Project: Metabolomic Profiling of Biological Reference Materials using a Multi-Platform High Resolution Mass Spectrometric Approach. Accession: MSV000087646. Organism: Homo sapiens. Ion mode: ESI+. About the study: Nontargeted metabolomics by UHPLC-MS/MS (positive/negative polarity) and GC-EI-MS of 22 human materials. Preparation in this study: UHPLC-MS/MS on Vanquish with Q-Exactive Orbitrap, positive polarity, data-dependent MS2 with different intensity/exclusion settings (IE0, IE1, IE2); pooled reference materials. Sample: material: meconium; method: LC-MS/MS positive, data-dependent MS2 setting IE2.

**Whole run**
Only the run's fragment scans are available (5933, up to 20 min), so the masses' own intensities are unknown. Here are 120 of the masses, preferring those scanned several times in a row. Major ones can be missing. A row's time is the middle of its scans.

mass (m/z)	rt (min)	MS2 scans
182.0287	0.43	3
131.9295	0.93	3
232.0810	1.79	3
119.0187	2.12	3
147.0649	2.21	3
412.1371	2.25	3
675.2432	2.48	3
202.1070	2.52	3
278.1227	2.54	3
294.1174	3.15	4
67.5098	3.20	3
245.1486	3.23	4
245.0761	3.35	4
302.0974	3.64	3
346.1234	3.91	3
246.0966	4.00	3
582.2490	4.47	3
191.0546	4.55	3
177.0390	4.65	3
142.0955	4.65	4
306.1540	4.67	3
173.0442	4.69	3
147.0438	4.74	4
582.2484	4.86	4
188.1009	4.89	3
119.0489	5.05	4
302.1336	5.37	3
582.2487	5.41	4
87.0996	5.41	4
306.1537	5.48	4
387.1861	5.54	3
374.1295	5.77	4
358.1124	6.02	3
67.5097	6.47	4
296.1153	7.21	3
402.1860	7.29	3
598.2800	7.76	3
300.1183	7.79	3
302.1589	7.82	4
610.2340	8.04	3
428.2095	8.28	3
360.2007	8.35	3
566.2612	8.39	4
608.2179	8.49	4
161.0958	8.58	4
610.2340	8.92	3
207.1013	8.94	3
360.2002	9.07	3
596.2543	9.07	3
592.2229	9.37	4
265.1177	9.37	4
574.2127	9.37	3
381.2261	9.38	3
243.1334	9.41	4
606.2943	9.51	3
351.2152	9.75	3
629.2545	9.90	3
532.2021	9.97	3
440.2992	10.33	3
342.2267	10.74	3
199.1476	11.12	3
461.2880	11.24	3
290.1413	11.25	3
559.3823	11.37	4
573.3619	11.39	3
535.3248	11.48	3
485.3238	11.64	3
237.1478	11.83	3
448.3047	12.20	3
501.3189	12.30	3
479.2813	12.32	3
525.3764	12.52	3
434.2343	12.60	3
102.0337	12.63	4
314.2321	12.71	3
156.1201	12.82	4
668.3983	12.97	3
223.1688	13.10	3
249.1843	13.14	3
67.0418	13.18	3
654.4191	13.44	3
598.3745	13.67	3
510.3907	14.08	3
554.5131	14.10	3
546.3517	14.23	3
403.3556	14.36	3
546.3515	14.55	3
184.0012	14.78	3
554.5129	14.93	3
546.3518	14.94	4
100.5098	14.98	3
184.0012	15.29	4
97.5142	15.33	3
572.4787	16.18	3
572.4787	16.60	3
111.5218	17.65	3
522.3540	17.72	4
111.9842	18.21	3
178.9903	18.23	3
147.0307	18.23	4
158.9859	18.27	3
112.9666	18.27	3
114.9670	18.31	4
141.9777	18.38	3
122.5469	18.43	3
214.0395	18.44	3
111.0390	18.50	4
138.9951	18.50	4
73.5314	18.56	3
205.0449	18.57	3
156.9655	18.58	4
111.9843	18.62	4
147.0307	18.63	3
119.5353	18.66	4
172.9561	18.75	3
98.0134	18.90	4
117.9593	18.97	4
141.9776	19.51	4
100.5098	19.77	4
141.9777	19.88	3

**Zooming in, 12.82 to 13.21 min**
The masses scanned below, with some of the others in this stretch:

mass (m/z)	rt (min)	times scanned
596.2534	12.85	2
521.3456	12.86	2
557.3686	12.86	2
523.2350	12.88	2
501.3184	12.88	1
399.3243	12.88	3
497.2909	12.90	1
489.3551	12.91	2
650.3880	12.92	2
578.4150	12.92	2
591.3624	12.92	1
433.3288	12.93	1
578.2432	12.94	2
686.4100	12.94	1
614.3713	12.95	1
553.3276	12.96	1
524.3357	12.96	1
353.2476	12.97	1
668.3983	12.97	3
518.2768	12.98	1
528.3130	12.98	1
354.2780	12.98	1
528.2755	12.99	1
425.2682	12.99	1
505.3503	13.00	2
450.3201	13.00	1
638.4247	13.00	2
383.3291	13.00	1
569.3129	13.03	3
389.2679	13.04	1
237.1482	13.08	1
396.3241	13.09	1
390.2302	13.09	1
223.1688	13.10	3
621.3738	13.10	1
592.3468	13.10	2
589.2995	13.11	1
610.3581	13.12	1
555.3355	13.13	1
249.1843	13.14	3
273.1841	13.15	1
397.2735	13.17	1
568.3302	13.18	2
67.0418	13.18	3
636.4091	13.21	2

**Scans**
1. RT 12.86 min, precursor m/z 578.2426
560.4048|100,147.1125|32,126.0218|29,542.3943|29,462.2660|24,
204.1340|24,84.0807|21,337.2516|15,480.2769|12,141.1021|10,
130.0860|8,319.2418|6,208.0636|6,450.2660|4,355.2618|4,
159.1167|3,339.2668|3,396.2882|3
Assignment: Tentative composition C25H40NO14+. Another ion of the same compound would help confirm this. Much of the strong signal is not assigned to this ion.

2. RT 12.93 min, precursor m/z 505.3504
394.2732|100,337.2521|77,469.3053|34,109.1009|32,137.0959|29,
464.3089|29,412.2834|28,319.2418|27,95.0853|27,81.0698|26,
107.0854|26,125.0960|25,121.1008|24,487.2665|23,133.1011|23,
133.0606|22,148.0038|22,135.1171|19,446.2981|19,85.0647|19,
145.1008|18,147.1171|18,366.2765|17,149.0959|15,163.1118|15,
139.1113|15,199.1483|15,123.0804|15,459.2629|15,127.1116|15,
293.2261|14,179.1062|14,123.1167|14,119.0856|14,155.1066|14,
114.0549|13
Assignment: Tentative composition C30H49O6+. This scan alone may not settle the call.
Peaks:
  m/z 366.2765 C22H38O4+•
  m/z 199.1483 C15H19+
  m/z 179.1062 C11H15O2+
  m/z 163.1118 C11H15O+
  m/z 155.1066 C9H15O2+
  m/z 149.0959 C10H13O+
  m/z 147.1171 C11H15+
  m/z 145.1008 C11H13+
  m/z 139.1113 C9H15O+
  m/z 137.0959 C9H13O+
  m/z 135.1171 C10H15+
  m/z 133.1011 C10H13+
  m/z 127.1116 C8H15O+
  m/z 125.0960 C8H13O+
  m/z 123.1167 C9H15+
  m/z 123.0804 C8H11O+
  m/z 121.1008 C9H13+
  m/z 119.0856 C9H11+
  m/z 109.1009 C8H13+
  m/z 107.0854 C8H11+
  m/z 95.0853 C7H11+
  m/z 85.0647 C5H9O+
  m/z 81.0698 C6H9+

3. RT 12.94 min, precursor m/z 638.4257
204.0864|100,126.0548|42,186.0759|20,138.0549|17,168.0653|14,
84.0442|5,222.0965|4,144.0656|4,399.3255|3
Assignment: The ion is C35H60NO9+.
Peaks:
  m/z 204.0864 C8H14NO5+
  m/z 186.0759 C8H12NO4+
  m/z 168.0653 C8H10NO3+
  m/z 138.0549 C7H8NO2+
  m/z 126.0548 C6H8NO2+
  m/z 84.0442 C4H6NO+

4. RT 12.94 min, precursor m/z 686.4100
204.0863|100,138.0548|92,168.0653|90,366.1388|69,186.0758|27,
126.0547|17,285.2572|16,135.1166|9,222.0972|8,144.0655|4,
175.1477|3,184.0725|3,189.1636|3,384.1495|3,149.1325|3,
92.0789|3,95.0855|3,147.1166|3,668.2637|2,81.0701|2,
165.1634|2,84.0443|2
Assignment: The ion is C35H60NO12+.
Peaks:
  m/z 366.1388 C14H24NO10+
  m/z 285.2572 C21H33+
  m/z 222.0972 C8H16NO6+
  m/z 204.0863 C8H14NO5+
  m/z 186.0758 C8H12NO4+
  m/z 168.0653 C8H10NO3+
  m/z 138.0548 C7H8NO2+
  m/z 135.1166 C10H15+
  m/z 126.0547 C6H8NO2+

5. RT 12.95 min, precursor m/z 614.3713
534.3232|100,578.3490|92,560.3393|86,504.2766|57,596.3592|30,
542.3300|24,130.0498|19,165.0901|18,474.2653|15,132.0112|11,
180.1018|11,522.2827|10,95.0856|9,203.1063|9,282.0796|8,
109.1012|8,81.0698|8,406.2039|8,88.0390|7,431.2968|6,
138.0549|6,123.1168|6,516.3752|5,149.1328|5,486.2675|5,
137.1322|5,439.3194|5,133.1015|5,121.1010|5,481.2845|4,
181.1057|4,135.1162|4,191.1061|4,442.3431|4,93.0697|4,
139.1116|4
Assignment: Precursor loses 2 H2O to 578.3490, 3 H2O to 560.3393. By mass alone: 149.1328 C11H17+, 138.0549 C7H8NO2+, 130.0498 C5H8NO3+, 123.1168 C9H15+, 109.1012 C8H13+, 95.0856 C7H11+, 88.0390 C3H6NO2+, 81.0698 C6H9+.

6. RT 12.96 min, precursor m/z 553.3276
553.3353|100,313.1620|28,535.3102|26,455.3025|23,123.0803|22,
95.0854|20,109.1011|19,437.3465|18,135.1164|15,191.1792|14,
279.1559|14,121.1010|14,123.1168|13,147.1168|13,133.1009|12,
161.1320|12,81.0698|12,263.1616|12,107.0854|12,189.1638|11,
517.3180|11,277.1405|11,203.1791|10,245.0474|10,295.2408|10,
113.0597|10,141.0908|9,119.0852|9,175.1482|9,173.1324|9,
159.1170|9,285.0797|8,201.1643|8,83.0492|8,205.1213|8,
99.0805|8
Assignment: By mass alone: 173.1324 C13H17+, 161.1320 C12H17+, 159.1170 C12H15+, 147.1168 C11H15+, 141.0908 C8H13O2+, 135.1164 C10H15+, 133.1009 C10H13+, 123.1168 C9H15+, 123.0803 C8H11O+, 121.1010 C9H13+, 119.0852 C9H11+, 113.0597 C6H9O2+, 109.1011 C8H13+, 107.0854 C8H11+, 99.0805 C6H11O+, 95.0854 C7H11+, 83.0492 C5H7O+, 81.0698 C6H9+.

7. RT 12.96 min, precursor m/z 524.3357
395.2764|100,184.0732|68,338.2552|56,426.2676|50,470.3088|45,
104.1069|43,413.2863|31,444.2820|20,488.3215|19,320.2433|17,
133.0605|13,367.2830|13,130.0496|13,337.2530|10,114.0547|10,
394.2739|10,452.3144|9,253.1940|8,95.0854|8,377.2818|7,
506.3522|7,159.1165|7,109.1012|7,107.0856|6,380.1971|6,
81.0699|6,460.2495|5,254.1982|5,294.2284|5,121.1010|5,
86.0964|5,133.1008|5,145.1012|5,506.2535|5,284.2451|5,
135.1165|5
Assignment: By mass alone: 159.1165 C12H15+, 130.0496 C5H8NO3+, 121.1010 C9H13+, 114.0547 C5H8NO2+, 109.1012 C8H13+, 107.0856 C8H11+, 104.1069 C5H14NO+, 95.0854 C7H11+, 81.0699 C6H9+.

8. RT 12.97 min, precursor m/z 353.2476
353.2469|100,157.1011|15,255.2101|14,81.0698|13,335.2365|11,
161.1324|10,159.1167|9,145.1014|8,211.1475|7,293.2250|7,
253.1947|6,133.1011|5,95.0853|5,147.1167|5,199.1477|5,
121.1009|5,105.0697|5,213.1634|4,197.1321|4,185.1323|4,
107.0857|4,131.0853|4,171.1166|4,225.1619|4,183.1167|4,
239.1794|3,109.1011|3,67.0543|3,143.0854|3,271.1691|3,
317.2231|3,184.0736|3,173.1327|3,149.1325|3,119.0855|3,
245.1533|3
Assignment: The ion is C24H33O2+. May be an in-source fragment.
Peaks:
  m/z 353.2469 precursor
  m/z 335.2365 C24H31O+ (H2O lost)
  m/z 293.2250 C22H29+ (C2H4O2 lost)
  m/z 271.1691 C18H23O2+ (C6H10 lost)
  m/z 255.2101 C19H27+ (C5H6O2 lost)
  m/z 253.1947 C19H25+
  m/z 245.1533 C16H21O2+
  m/z 239.1794 C18H23+
  m/z 213.1634 C16H21+
  m/z 211.1475 C16H19+
  m/z 199.1477 C15H19+
  m/z 197.1321 C15H17+
  m/z 185.1323 C14H17+
  m/z 183.1167 C14H15+
  m/z 173.1327 C13H17+
  m/z 171.1166 C13H15+
  m/z 161.1324 C12H17+
  m/z 159.1167 C12H15+
  m/z 157.1011 C12H13+
  m/z 149.1325 C11H17+
  m/z 147.1167 C11H15+
  m/z 145.1014 C11H13+
  m/z 143.0854 C11H11+
  m/z 133.1011 C10H13+
  m/z 131.0853 C10H11+
  m/z 121.1009 C9H13+
  m/z 119.0855 C9H11+
  m/z 109.1011 C8H13+
  m/z 107.0857 C8H11+
  m/z 105.0697 C8H9+
  m/z 95.0853 C7H11+
  m/z 81.0698 C6H9+
  m/z 67.0543 C5H7+

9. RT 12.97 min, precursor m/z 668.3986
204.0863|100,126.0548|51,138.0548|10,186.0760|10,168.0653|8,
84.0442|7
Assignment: Tentative composition C35H58NO11+.
Peaks:
  m/z 204.0863 C8H14NO5+
  m/z 186.0760 C8H12NO4+
  m/z 168.0653 C8H10NO3+
  m/z 138.0548 C7H8NO2+
  m/z 126.0548 C6H8NO2+
  m/z 84.0442 C4H6NO+

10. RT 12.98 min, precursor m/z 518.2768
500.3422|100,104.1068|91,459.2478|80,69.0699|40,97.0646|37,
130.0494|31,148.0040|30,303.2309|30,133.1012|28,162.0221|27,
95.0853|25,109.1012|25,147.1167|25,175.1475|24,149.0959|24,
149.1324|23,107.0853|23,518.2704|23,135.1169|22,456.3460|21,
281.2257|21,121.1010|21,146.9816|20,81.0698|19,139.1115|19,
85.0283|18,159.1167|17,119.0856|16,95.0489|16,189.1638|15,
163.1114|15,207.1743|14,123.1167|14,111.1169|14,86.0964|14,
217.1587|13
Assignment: By mass alone: 163.1114 C11H15O+, 159.1167 C12H15+, 149.1324 C11H17+, 149.0959 C10H13O+, 147.1167 C11H15+, 139.1115 C9H15O+, 135.1169 C10H15+, 133.1012 C10H13+, 130.0494 C5H8NO3+, 123.1167 C9H15+, 121.1010 C9H13+, 119.0856 C9H11+, 111.1169 C8H15+, 109.1012 C8H13+, 107.0853 C8H11+, 104.1068 C5H14NO+, 97.0646 C6H9O+, 95.0853 C7H11+, 95.0489 C6H7O+, 86.0964 C5H12N+, 85.0283 C4H5O2+, 81.0698 C6H9+, 69.0699 C5H9+.

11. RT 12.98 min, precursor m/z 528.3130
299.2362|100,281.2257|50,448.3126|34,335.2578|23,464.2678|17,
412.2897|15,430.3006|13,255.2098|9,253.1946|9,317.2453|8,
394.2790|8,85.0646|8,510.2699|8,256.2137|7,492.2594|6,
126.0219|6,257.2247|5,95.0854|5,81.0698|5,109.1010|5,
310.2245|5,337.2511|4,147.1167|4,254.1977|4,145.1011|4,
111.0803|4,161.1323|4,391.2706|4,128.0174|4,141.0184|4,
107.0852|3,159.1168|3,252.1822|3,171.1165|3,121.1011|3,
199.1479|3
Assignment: Ion C27H46NO9+, likely [M+NH4]+ of C27H42O9; structure open. Class: Steroids and steroid derivatives.
Peaks:
  m/z 412.2897 C19H42NO8+
  m/z 394.2790 C19H40NO7+
  m/z 337.2511 C24H33O+
  m/z 335.2578 C21H35O3+
  m/z 299.2362 C21H31O+
  m/z 281.2257 C21H29+
  m/z 255.2098 C19H27+
  m/z 253.1946 C19H25+
  m/z 147.1167 C11H15+
  m/z 109.1010 C8H13+
  m/z 95.0854 C7H11+
  m/z 85.0646 C5H9O+
  m/z 81.0698 C6H9+

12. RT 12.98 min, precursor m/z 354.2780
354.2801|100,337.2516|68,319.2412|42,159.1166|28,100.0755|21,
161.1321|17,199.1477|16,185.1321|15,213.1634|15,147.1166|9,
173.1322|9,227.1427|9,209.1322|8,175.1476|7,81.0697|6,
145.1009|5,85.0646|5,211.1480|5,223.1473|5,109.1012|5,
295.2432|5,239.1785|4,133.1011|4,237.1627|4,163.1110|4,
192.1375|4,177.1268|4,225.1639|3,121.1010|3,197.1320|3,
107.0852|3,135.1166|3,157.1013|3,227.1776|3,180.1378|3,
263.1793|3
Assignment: Tentatively CC(CCC(N)=O)C1CCC2=C3CCC4CC(O)CCC4(C)C3CC(O)C21C (C24H39NO3, [M+H-2H2O]+). Class: Steroids and steroid derivatives.
Structure candidates for C24H39NO3 [M+H-2H2O]+, most likely first:
  0.64 CC(CCC(N)=O)C1CCC2=C3CCC4CC(O)CCC4(C)C3CC(O)C21C
  0.04 CC(CCC(N)=O)C1CCC2C3C(=O)CC4CC(O)CCC4(C)C3CCC12C
  0.32 not listed
Peaks:
  m/z 354.2801 precursor
  m/z 337.2516 C24H33O+ (NH3 lost)
  m/z 319.2412 C24H31+ (H2O + NH3 lost)
  m/z 239.1785 C18H23+
  m/z 237.1627 C18H21+
  m/z 227.1427 C16H19O+
  m/z 225.1639 C17H21+
  m/z 223.1473 C17H19+
  m/z 213.1634 C16H21+
  m/z 211.1480 C16H19+
  m/z 209.1322 C16H17+
  m/z 199.1477 C15H19+
  m/z 197.1320 C15H17+
  m/z 192.1375 C12H18NO+
  m/z 185.1321 C14H17+
  m/z 180.1378 C11H18NO+
  m/z 177.1268 C12H17O+
  m/z 175.1476 C13H19+
  m/z 173.1322 C13H17+
  m/z 163.1110 C11H15O+
  m/z 161.1321 C12H17+
  m/z 159.1166 C12H15+
  m/z 157.1013 C12H13+
  m/z 147.1166 C11H15+
  m/z 145.1009 C11H13+
  m/z 135.1166 C10H15+
  m/z 133.1011 C10H13+
  m/z 121.1010 C9H13+
  m/z 109.1012 C8H13+
  m/z 107.0852 C8H11+
  m/z 100.0755 C5H10NO+
  m/z 85.0646 C5H9O+
  m/z 81.0697 C6H9+

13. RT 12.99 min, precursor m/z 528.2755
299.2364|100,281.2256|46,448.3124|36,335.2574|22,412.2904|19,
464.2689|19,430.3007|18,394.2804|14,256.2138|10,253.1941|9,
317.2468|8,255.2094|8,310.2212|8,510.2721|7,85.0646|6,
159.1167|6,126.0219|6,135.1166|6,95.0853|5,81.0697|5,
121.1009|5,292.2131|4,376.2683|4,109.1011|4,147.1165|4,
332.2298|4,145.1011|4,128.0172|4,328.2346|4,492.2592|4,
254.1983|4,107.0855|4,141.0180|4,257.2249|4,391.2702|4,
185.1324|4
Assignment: By mass alone: 159.1167 C12H15+, 135.1166 C10H15+, 95.0853 C7H11+, 85.0646 C5H9O+, 81.0697 C6H9+.

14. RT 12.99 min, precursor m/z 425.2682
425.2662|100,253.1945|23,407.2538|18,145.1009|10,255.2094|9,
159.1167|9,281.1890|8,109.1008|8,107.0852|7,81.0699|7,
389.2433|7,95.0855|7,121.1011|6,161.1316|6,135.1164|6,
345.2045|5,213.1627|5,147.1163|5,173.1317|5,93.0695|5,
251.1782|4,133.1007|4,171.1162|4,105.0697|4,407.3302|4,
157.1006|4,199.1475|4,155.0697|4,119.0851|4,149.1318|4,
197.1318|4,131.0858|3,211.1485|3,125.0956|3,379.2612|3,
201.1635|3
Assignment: The ion is C27H37O4+. Class: Steroids and steroid derivatives.
Peaks:
  m/z 425.2662 precursor
  m/z 379.2612 C26H35O2+ (CH2O2 lost)
  m/z 345.2045 C21H29O4+ (C6H8 lost)
  m/z 281.1890 C20H25O+
  m/z 255.2094 C19H27+
  m/z 253.1945 C19H25+
  m/z 251.1782 C19H23+
  m/z 213.1627 C16H21+
  m/z 211.1485 C16H19+
  m/z 201.1635 C15H21+
  m/z 199.1475 C15H19+
  m/z 197.1318 C15H17+
  m/z 173.1317 C13H17+
  m/z 171.1162 C13H15+
  m/z 161.1316 C12H17+
  m/z 159.1167 C12H15+
  m/z 157.1006 C12H13+
  m/z 155.0697 C8H11O3+
  m/z 149.1318 C11H17+
  m/z 147.1163 C11H15+
  m/z 145.1009 C11H13+
  m/z 135.1164 C10H15+
  m/z 133.1007 C10H13+
  m/z 131.0858 C10H11+
  m/z 125.0956 C8H13O+
  m/z 121.1011 C9H13+
  m/z 119.0851 C9H11+
  m/z 109.1008 C8H13+
  m/z 107.0852 C8H11+
  m/z 105.0697 C8H9+
  m/z 95.0855 C7H11+
  m/z 93.0695 C7H9+
  m/z 81.0699 C6H9+

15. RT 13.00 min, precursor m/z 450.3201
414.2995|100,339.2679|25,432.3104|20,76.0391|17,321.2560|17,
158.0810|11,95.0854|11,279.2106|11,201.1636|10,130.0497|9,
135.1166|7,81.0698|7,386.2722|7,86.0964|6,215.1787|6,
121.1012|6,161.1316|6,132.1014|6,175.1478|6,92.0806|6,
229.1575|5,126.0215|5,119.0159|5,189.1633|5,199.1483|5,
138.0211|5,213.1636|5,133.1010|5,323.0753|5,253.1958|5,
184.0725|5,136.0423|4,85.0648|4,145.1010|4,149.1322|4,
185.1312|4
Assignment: Formula C26H43NO5, ion [M+H]+. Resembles Glycoursodeoxycholic acid (CC(CCC(=O)NCC(=O)O)C1CCC2C3C(O)CC4CC(O)CCC4(C)C3CCC12C) but not peak for peak; possibly an isomer. The isomer glycodeoxycholic acid (CC(CCC(=O)NCC(=O)O)C1CCC2C3CCC4CC(O)CCC4(C)C3CC(O)C12C) fits about as well. (Steroids and steroid derivatives).
Peaks:
  m/z 432.3104 C26H42NO4+ (H2O lost)
  m/z 414.2995 C26H40NO3+ (2 H2O lost)
  m/z 339.2679 C24H35O+
  m/z 321.2560 C24H33+
  m/z 229.1575 C16H21O+
  m/z 215.1787 C16H23+
  m/z 213.1636 C16H21+
  m/z 201.1636 C15H21+
  m/z 199.1483 C15H19+
  m/z 189.1633 C14H21+
  m/z 175.1478 C13H19+
  m/z 161.1316 C12H17+
  m/z 158.0810 C7H12NO3+
  m/z 149.1322 C11H17+
  m/z 145.1010 C11H13+
  m/z 135.1166 C10H15+
  m/z 133.1010 C10H13+
  m/z 121.1012 C9H13+
  m/z 95.0854 C7H11+
  m/z 85.0648 C5H9O+
  m/z 81.0698 C6H9+
  m/z 76.0391 C2H6NO2+

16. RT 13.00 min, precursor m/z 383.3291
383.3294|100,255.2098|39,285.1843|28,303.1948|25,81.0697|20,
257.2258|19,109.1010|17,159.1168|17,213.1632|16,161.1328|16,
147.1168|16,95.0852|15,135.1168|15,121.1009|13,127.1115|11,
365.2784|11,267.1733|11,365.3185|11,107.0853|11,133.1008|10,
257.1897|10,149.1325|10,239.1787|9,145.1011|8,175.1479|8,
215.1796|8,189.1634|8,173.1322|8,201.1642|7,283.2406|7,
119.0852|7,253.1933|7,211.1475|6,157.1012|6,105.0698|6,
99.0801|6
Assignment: The ion is C27H43O+. Class: Steroids and steroid derivatives.
Peaks:
  m/z 383.3294 precursor
  m/z 365.3185 C27H41+ (H2O lost)
  m/z 283.2406 C21H31+
  m/z 257.2258 C19H29+
  m/z 257.1897 C18H25O+
  m/z 255.2098 C19H27+
  m/z 239.1787 C18H23+
  m/z 215.1796 C16H23+
  m/z 213.1632 C16H21+
  m/z 211.1475 C16H19+
  m/z 201.1642 C15H21+
  m/z 189.1634 C14H21+
  m/z 175.1479 C13H19+
  m/z 173.1322 C13H17+
  m/z 161.1328 C12H17+
  m/z 159.1168 C12H15+
  m/z 157.1012 C12H13+
  m/z 149.1325 C11H17+
  m/z 147.1168 C11H15+
  m/z 145.1011 C11H13+
  m/z 135.1168 C10H15+
  m/z 133.1008 C10H13+
  m/z 127.1115 C8H15O+
  m/z 121.1009 C9H13+
  m/z 119.0852 C9H11+
  m/z 109.1010 C8H13+
  m/z 107.0853 C8H11+
  m/z 105.0698 C8H9+
  m/z 99.0801 C6H11O+
  m/z 95.0852 C7H11+
  m/z 81.0697 C6H9+

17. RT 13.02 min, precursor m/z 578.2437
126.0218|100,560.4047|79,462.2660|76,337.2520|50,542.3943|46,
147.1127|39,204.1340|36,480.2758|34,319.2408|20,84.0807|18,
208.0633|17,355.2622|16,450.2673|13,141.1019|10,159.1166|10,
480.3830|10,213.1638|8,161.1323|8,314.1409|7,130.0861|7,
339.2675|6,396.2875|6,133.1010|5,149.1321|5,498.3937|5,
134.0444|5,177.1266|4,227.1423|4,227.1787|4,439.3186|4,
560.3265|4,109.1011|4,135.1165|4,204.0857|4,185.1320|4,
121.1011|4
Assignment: The ion is C26H44NO9S2+.

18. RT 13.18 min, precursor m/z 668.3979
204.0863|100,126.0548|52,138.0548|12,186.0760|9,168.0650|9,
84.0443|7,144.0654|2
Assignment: Tentative composition C35H58NO11+.
Peaks:
  m/z 204.0863 C8H14NO5+
  m/z 186.0760 C8H12NO4+
  m/z 168.0650 C8H10NO3+
  m/z 138.0548 C7H8NO2+
  m/z 126.0548 C6H8NO2+
  m/z 84.0443 C4H6NO+

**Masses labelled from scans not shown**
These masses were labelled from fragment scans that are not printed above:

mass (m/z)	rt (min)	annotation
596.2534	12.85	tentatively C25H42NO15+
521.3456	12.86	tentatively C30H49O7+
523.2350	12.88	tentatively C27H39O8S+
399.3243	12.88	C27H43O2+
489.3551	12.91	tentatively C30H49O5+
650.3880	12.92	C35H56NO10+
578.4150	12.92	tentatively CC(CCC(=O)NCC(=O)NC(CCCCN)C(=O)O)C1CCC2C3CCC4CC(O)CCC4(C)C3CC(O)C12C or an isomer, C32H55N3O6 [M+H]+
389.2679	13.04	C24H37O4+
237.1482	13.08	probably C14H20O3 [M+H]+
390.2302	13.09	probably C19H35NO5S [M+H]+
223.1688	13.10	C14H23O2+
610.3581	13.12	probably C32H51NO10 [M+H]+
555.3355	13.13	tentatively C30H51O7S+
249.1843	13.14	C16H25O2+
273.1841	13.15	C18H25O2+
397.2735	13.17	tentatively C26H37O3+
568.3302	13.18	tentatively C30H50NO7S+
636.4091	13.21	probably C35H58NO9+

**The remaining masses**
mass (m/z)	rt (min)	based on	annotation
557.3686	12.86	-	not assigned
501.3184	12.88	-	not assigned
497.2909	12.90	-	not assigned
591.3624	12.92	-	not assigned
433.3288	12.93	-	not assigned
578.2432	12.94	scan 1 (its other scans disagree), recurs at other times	tentatively C25H40NO14+ (the spectrum may be mixed) (perhaps background, or a peak's tail)
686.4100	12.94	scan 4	C35H60NO12+
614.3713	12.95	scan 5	not assigned
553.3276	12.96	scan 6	not assigned
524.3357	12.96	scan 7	not assigned
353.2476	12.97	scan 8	C24H33O2+
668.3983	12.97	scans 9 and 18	tentatively C35H58NO11+
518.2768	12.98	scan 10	not assigned
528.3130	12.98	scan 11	probably C27H42O9 [M+NH4]+
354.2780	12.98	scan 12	tentatively CC(CCC(N)=O)C1CCC2=C3CCC4CC(O)CCC4(C)C3CC(O)C21C, C24H39NO3 [M+H-2H2O]+
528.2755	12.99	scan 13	not assigned
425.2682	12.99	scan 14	C27H37O4+
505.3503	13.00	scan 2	tentatively C30H49O6+
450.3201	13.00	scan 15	tentatively Glycoursodeoxycholic acid or an isomer, C26H43NO5 [M+H]+
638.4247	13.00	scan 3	C35H60NO9+
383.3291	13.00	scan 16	C27H43O+
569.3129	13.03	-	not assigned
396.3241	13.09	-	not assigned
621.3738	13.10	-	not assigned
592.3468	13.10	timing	probably [M+H-H2O]+ of the molecule that gives 610.3581 (C32H51NO10)
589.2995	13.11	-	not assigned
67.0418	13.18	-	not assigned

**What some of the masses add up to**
- At 13.12 min, 2 masses probably come from one molecule, C32H51NO10: 610.3581 [M+H]+ and 592.3468 [M+H-H2O]+.